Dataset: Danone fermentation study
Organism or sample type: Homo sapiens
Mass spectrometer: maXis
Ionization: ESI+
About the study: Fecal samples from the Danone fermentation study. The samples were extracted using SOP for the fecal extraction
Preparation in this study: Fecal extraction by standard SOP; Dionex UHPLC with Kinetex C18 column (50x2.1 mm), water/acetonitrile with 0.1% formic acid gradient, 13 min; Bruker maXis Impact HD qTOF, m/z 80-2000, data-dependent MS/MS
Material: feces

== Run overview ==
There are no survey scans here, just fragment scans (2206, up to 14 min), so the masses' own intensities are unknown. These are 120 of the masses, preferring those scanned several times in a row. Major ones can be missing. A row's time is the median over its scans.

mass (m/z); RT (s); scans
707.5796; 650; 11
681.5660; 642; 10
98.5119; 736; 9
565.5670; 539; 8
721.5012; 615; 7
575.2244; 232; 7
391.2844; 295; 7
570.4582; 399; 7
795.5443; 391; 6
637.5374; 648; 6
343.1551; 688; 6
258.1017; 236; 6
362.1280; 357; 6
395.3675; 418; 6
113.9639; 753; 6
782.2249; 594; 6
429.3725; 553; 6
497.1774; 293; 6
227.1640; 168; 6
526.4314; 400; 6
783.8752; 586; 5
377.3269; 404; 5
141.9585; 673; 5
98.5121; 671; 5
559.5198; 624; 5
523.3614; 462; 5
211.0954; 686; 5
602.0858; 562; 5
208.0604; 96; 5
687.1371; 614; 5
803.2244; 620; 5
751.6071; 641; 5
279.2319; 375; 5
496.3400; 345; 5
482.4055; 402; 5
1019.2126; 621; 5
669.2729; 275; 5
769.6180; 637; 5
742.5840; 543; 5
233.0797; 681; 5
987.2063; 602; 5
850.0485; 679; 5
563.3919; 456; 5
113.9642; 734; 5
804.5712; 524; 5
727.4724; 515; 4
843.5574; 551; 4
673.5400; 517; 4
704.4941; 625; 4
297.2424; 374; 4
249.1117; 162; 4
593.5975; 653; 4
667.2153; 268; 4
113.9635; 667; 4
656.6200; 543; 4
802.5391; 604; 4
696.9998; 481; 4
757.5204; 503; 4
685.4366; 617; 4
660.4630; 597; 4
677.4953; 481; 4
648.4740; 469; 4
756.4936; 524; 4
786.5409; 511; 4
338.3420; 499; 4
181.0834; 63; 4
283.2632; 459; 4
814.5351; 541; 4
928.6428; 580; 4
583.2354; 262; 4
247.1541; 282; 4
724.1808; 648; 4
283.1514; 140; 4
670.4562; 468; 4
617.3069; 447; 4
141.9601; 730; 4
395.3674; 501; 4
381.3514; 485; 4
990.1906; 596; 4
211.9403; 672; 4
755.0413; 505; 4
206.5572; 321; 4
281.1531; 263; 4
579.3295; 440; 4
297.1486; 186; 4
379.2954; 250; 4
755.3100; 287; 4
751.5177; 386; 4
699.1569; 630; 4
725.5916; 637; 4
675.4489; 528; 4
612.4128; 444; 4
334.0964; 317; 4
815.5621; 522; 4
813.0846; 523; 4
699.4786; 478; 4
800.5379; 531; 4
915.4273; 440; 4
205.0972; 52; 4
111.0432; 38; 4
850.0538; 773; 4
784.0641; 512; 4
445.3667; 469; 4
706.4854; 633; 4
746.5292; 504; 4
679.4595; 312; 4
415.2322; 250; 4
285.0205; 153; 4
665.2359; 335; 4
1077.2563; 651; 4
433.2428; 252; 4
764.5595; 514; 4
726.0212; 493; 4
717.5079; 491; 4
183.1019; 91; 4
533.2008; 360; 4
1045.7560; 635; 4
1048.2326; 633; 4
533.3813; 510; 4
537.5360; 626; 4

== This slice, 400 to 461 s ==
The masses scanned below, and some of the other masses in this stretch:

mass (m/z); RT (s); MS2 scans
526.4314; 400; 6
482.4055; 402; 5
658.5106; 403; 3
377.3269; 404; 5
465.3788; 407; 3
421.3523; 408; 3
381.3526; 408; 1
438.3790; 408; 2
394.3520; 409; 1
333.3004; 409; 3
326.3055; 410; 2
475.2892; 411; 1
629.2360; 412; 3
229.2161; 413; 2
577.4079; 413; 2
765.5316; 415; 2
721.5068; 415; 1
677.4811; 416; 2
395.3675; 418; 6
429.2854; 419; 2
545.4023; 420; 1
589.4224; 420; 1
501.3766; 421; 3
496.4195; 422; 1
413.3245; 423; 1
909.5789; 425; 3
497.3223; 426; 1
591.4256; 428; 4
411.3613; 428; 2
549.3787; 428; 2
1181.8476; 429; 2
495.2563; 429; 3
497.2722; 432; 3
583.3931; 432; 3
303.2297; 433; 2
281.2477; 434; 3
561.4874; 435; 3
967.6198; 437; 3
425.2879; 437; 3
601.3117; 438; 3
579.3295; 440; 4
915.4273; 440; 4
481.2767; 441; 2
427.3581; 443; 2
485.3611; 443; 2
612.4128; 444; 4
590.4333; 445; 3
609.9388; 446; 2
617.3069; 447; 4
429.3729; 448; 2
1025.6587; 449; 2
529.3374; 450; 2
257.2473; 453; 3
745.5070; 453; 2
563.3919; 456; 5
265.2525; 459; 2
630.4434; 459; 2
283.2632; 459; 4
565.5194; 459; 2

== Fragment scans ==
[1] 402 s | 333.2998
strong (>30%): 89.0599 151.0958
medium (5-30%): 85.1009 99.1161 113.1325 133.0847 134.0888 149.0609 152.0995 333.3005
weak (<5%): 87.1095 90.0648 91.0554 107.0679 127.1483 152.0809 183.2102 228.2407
[M+H]+ of C19H40O4; a weak lead is 2-[2-(2-tridecoxyethoxy)ethoxy]ethanol, CCCCCCCCCCCCCOCCOCCOCCO or something close to it. Class: Organooxygen compounds.
Annotated peaks:
- 85.1009: C6H13+
- 99.1161: C7H15+
- 113.1325: C8H17+
- 151.0958: C6H15O4+
- 333.3005: C19H41O4+ (precursor)
Candidates for C19H40O4 [M+H]+, with the chance of each:
- 2-[2-(2-tridecoxyethoxy)ethoxy]ethanol, CCCCCCCCCCCCCOCCOCCOCCO 0.41
- not listed 0.59

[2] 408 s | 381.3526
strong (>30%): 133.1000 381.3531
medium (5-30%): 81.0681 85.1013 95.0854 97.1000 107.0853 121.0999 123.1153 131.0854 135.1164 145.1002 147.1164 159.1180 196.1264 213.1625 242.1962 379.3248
Best ion formula, uncertain: C28H45+.

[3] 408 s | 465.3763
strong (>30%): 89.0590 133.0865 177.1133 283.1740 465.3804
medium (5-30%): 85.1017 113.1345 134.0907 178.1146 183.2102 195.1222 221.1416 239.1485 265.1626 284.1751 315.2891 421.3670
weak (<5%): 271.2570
Ion C25H53O7+, likely [M+H]+ of C25H52O7; structure open.
Annotated peaks:
- 85.1017: C6H13+
- 183.2102: C13H27+
- 195.1222: C8H19O5+
- 239.1485: C10H23O6+
- 283.1740: C12H27O7+
- 315.2891: C19H39O3+
- 465.3804: C25H53O7+ (precursor)
Candidates for C25H52O7 [M+H]+, with the chance of each:
- CCCCCCCCCCCCCOCCOCCOCCOCCOCCOCCO 0.34
- CC(C)CCCCCCCCCCOCCOCCOCCOCCOCCOCCO 0.13
- not listed 0.53

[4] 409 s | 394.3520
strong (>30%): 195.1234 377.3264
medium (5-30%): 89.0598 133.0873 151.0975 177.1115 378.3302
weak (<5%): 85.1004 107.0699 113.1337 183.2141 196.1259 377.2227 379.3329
Ion C21H48NO5+, likely [M+NH4]+ of C21H44O5; structure open. Class: Organooxygen compounds.
Annotated peaks:
- 195.1234: C8H19O5+
- 377.3264: C21H45O5+ (NH3 lost)
Candidates for C21H44O5 [M+NH4]+, with the chance of each:
- 2-[2-[2-(2-tridecoxyethoxy)ethoxy]ethoxy]ethanol, CCCCCCCCCCCCCOCCOCCOCCOCCO 0.26
- 2-[2-[2-[2-(11-methyldodecoxy)ethoxy]ethoxy]ethoxy]ethanol, CC(C)CCCCCCCCCCOCCOCCOCCOCCO 0.03
- not listed 0.71

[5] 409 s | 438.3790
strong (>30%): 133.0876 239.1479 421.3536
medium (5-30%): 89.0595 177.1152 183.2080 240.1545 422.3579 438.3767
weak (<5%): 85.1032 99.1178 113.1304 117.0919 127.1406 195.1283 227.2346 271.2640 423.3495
Ion formula C23H52NO6+; adduct and structure open. Class: Organooxygen compounds. This scan alone may not settle the call.
Annotated peaks:
- 239.1479: C10H23O6+
- 421.3536: C23H49O6+ (NH3 lost)
- 438.3767: C23H52NO6+ (precursor)

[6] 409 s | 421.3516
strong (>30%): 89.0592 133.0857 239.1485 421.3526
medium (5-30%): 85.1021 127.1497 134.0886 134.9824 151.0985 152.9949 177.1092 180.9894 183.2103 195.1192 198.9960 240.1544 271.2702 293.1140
Best ion formula, uncertain: C23H49O6+. This spectrum alone may not be enough to confirm it.
Annotated peaks:
- 85.1021: C6H13+
- 183.2103: C13H27+
- 239.1485: C10H23O6+
- 421.3526: C23H49O6+ (precursor)
Candidates for C23H48O6 [M+H]+, with the chance of each:
- 2-[2-[2-[2-(2-tridecoxyethoxy)ethoxy]ethoxy]ethoxy]ethanol, CCCCCCCCCCCCCOCCOCCOCCOCCOCCO 0.26
- not listed 0.74

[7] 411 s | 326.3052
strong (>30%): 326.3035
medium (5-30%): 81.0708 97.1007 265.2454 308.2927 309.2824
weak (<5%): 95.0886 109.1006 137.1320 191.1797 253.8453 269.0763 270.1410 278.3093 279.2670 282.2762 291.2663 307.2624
Ion formula C20H40NO2+; adduct and structure open.

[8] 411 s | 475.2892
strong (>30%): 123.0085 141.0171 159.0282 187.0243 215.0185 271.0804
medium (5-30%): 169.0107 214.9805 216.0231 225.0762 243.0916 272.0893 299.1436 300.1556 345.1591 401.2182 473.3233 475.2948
Ion C24H43O9+, likely [M+H]+ of C24H42O9; structure open. Class: Carboxylic acids and derivatives.
Annotated peaks:
- 159.0282: C6H7O5+
- 187.0243: C7H7O6+
- 215.0185: C8H7O7+
- 225.0762: C11H13O5+
- 272.0893: C12H16O7+•
- 300.1556: C15H24O6+•
- 401.2182: C20H33O8+ (C4H10O lost)
- 475.2948: C24H43O9+ (precursor)
Candidates for C24H42O9 [M+H]+, with the chance of each:
- CCCCOC(=O)CC(C(=O)OCCCC)C(C(=O)OCCCC)C(O)C(=O)OCCCC (in silico) 0.15
- not listed 0.85

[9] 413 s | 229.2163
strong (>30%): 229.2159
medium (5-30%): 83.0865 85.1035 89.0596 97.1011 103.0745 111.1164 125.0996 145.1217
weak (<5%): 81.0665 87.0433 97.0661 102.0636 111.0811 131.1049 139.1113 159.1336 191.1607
Ion formula C14H29O2+; adduct and structure open.

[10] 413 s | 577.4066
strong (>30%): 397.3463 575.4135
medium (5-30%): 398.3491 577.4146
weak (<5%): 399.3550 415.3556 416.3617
Best ion formula, uncertain: C34H57O7+. This scan alone may not settle the call. Much of the strong signal is not assigned to this ion.

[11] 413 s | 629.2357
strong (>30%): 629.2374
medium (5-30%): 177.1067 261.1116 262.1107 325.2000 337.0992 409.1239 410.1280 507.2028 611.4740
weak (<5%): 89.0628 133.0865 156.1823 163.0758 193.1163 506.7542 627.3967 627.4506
Best ion formula, uncertain: C34H38NaO10+.
Annotated peaks:
- 163.0758: C10H11O2+
- 261.1116: C15H17O4+
- 409.1239: C21H22NaO7+
- 507.2028: C29H31O8+
- 629.2374: C34H38NaO10+ (precursor)

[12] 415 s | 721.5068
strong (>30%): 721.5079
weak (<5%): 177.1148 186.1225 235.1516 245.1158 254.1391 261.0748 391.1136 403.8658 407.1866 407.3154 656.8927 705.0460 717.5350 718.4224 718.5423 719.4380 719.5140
Best ion formula, uncertain: C36H74NaO12+. Another ion of the same compound would help confirm this.

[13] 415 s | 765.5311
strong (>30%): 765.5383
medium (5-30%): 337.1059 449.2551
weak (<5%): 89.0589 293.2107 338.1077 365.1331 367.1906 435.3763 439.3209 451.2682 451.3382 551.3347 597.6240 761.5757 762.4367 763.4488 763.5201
Best ion formula, uncertain: C38H78NaO13+. Another ion of the same compound would help confirm this.

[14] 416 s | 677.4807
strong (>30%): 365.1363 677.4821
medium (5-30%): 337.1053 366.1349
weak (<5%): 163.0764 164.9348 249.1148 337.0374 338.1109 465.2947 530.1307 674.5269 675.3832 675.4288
Best ion formula, uncertain: C34H70NaO11+. Another ion of the same compound would help confirm this.

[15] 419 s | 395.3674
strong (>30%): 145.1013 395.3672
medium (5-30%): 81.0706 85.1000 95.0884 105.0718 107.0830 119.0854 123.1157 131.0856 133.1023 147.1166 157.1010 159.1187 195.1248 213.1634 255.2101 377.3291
Best ion formula, uncertain: C29H47+. This scan alone may not settle the call.
Annotated peaks:
- 81.0706: C6H9+
- 119.0854: C9H11+
- 131.0856: C10H11+
- 145.1013: C11H13+
- 147.1166: C11H15+
- 157.1010: C12H13+
- 213.1634: C16H21+
- 255.2101: C19H27+
- 395.3672: C29H47+ (precursor)

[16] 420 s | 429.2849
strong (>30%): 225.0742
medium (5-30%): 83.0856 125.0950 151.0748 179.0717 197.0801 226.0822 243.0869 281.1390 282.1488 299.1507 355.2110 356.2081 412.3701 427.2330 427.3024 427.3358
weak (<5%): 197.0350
Ion formula C23H41O7+; adduct and structure open. This scan alone may not settle the call.

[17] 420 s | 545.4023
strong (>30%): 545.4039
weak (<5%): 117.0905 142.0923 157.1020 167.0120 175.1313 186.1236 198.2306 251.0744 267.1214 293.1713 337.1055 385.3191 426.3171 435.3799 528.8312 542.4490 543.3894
Best ion formula, uncertain: C28H58NaO8+. Another ion of the same compound would help confirm this.

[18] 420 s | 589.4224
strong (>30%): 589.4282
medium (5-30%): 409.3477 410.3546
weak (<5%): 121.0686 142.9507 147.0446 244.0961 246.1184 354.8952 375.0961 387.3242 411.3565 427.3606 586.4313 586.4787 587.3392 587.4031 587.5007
Best ion formula, uncertain: C39H57O4+. This scan alone may not settle the call.
Annotated peaks:
- 147.0446: C9H7O2+
- 387.3242: C26H43O2+
- 409.3477: C29H45O+
- 410.3546: C29H46O+•
- 589.4282: C39H57O4+ (precursor)

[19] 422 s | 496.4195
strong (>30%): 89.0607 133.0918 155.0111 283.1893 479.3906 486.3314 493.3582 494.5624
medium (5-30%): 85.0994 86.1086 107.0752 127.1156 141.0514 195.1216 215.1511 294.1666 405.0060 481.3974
Best ion formula, uncertain: C26H58NO7+. This scan alone may not settle the call. Much of the strong signal is not assigned to this ion.

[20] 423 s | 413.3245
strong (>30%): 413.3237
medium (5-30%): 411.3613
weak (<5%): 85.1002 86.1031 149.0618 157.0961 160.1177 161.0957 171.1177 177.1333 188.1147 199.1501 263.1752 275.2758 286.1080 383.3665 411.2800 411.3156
Best ion formula, uncertain: C22H46NaO5+. Another ion of the same compound would help confirm this.

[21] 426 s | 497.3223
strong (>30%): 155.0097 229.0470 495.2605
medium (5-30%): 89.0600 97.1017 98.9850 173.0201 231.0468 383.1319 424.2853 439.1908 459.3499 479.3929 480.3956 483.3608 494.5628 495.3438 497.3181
Best ion formula, uncertain: C24H50O8P+.

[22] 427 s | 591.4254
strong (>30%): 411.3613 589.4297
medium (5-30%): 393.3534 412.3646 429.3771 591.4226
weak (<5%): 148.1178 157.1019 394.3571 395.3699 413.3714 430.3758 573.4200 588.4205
Ion C35H59O7+, likely [M+H]+ of C35H58O7; structure open.
Annotated peaks:
- 157.1019: C12H13+
- 393.3534: C29H45+
- 411.3613: C29H47O+
- 591.4226: C35H59O7+ (precursor)
Candidates for C35H58O7 [M+H]+, with the chance of each:
- CCC(CCC(C)C1CCC2C3C(=O)C=C4CC(OC5OC(CO)C(O)C(O)C5O)CCC4(C)C3CCC12C)C(C)C 0.47
- not listed 0.53

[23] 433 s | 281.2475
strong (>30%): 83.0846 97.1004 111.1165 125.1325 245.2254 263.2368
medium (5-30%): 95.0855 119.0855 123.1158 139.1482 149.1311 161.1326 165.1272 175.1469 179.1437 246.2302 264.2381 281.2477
Ion formula C18H33O2+; adduct and structure open.
Annotated peaks:
- 83.0846: C6H11+
- 95.0855: C7H11+
- 97.1004: C7H13+
- 111.1165: C8H15+
- 119.0855: C9H11+
- 125.1325: C9H17+
- 139.1482: C10H19+
- 165.1272: C11H17O+
- 179.1437: C12H19O+
- 245.2254: C18H29+ (2 H2O lost)
- 263.2368: C18H31O+ (H2O lost)
- 281.2477: C18H33O2+ (precursor)

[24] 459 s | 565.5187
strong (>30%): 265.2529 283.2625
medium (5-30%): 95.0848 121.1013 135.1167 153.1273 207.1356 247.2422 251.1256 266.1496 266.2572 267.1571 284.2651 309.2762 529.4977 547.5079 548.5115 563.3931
Ion formula C36H69O4+; adduct and structure open. Class: Fatty Acyls.
Annotated peaks:
- 95.0848: C7H11+
- 121.1013: C9H13+
- 135.1167: C10H15+
- 153.1273: C10H17O+
- 247.2422: C18H31+
- 265.2529: C18H33O+
- 283.2625: C18H35O2+
- 529.4977: C36H65O2+ (2 H2O lost)
- 547.5079: C36H67O3+ (H2O lost)

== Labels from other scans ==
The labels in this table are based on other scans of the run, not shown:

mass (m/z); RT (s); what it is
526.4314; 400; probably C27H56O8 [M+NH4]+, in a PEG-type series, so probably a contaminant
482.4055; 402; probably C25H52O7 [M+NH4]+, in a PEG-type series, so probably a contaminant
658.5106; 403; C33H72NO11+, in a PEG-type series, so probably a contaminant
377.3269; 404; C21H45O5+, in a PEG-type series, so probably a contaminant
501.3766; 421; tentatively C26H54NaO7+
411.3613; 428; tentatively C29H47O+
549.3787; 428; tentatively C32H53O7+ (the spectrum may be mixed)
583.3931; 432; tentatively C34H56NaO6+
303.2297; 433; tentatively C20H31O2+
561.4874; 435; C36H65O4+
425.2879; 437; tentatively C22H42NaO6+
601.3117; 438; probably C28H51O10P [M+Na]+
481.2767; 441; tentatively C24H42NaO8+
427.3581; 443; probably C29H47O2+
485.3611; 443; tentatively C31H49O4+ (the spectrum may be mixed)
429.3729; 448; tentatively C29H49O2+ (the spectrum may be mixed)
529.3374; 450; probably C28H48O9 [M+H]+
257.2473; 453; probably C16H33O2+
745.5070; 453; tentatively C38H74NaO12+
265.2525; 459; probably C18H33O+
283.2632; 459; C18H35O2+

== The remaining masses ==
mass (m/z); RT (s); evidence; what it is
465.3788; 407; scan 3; probably C25H52O7 [M+H]+, in a PEG-type series, so probably a contaminant
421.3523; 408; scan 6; tentatively C23H49O6+, in a PEG-type series, so probably a contaminant
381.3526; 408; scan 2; tentatively C28H45+
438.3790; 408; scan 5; probably C23H52NO6+, in a PEG-type series, so probably a contaminant
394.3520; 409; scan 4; probably C21H44O5 [M+NH4]+, in a PEG-type series, so probably a contaminant
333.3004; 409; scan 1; tentatively 2-[2-(2-tridecoxyethoxy)ethoxy]ethanol or an isomer, C19H40O4 [M+H]+, usually a lab contaminant
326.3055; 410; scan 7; probably C20H40NO2+
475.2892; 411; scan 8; probably C24H42O9 [M+H]+
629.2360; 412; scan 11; tentatively C34H38NaO10+
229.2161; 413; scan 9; probably C14H29O2+
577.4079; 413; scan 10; tentatively C34H57O7+ (the spectrum may be mixed)
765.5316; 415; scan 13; tentatively C38H78NaO13+
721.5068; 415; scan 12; tentatively C36H74NaO12+
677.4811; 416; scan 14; tentatively C34H70NaO11+
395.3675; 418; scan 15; tentatively C29H47+
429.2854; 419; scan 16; probably C23H41O7+
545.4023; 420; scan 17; tentatively C28H58NaO8+
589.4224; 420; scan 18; tentatively C39H57O4+
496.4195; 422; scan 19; tentatively C26H58NO7+ (the spectrum may be mixed)
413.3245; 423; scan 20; tentatively C22H46NaO5+
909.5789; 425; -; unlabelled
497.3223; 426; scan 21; tentatively C24H50O8P+
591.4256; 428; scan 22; probably C35H58O7 [M+H]+
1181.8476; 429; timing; probably [2M+H]+ of the molecule that gives 591.4256 (C35H58O7)
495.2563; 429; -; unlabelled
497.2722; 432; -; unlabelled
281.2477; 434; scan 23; C18H33O2+
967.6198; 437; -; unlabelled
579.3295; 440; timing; probably [M+H]+ of the molecule that gives 601.3117 (C28H51O10P)
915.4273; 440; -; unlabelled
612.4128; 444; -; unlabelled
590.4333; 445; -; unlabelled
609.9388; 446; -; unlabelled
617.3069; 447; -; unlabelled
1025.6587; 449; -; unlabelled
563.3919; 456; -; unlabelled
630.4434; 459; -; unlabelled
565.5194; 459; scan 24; C36H69O4+

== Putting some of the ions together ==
- At 428 s, 2 masses probably come from one molecule, C35H58O7: 591.4256 [M+H]+ and 1181.8476 [2M+H]+.
- At 438 s, 2 masses probably come from one molecule, C28H51O10P: 601.3117 [M+Na]+ and 579.3295 [M+H]+.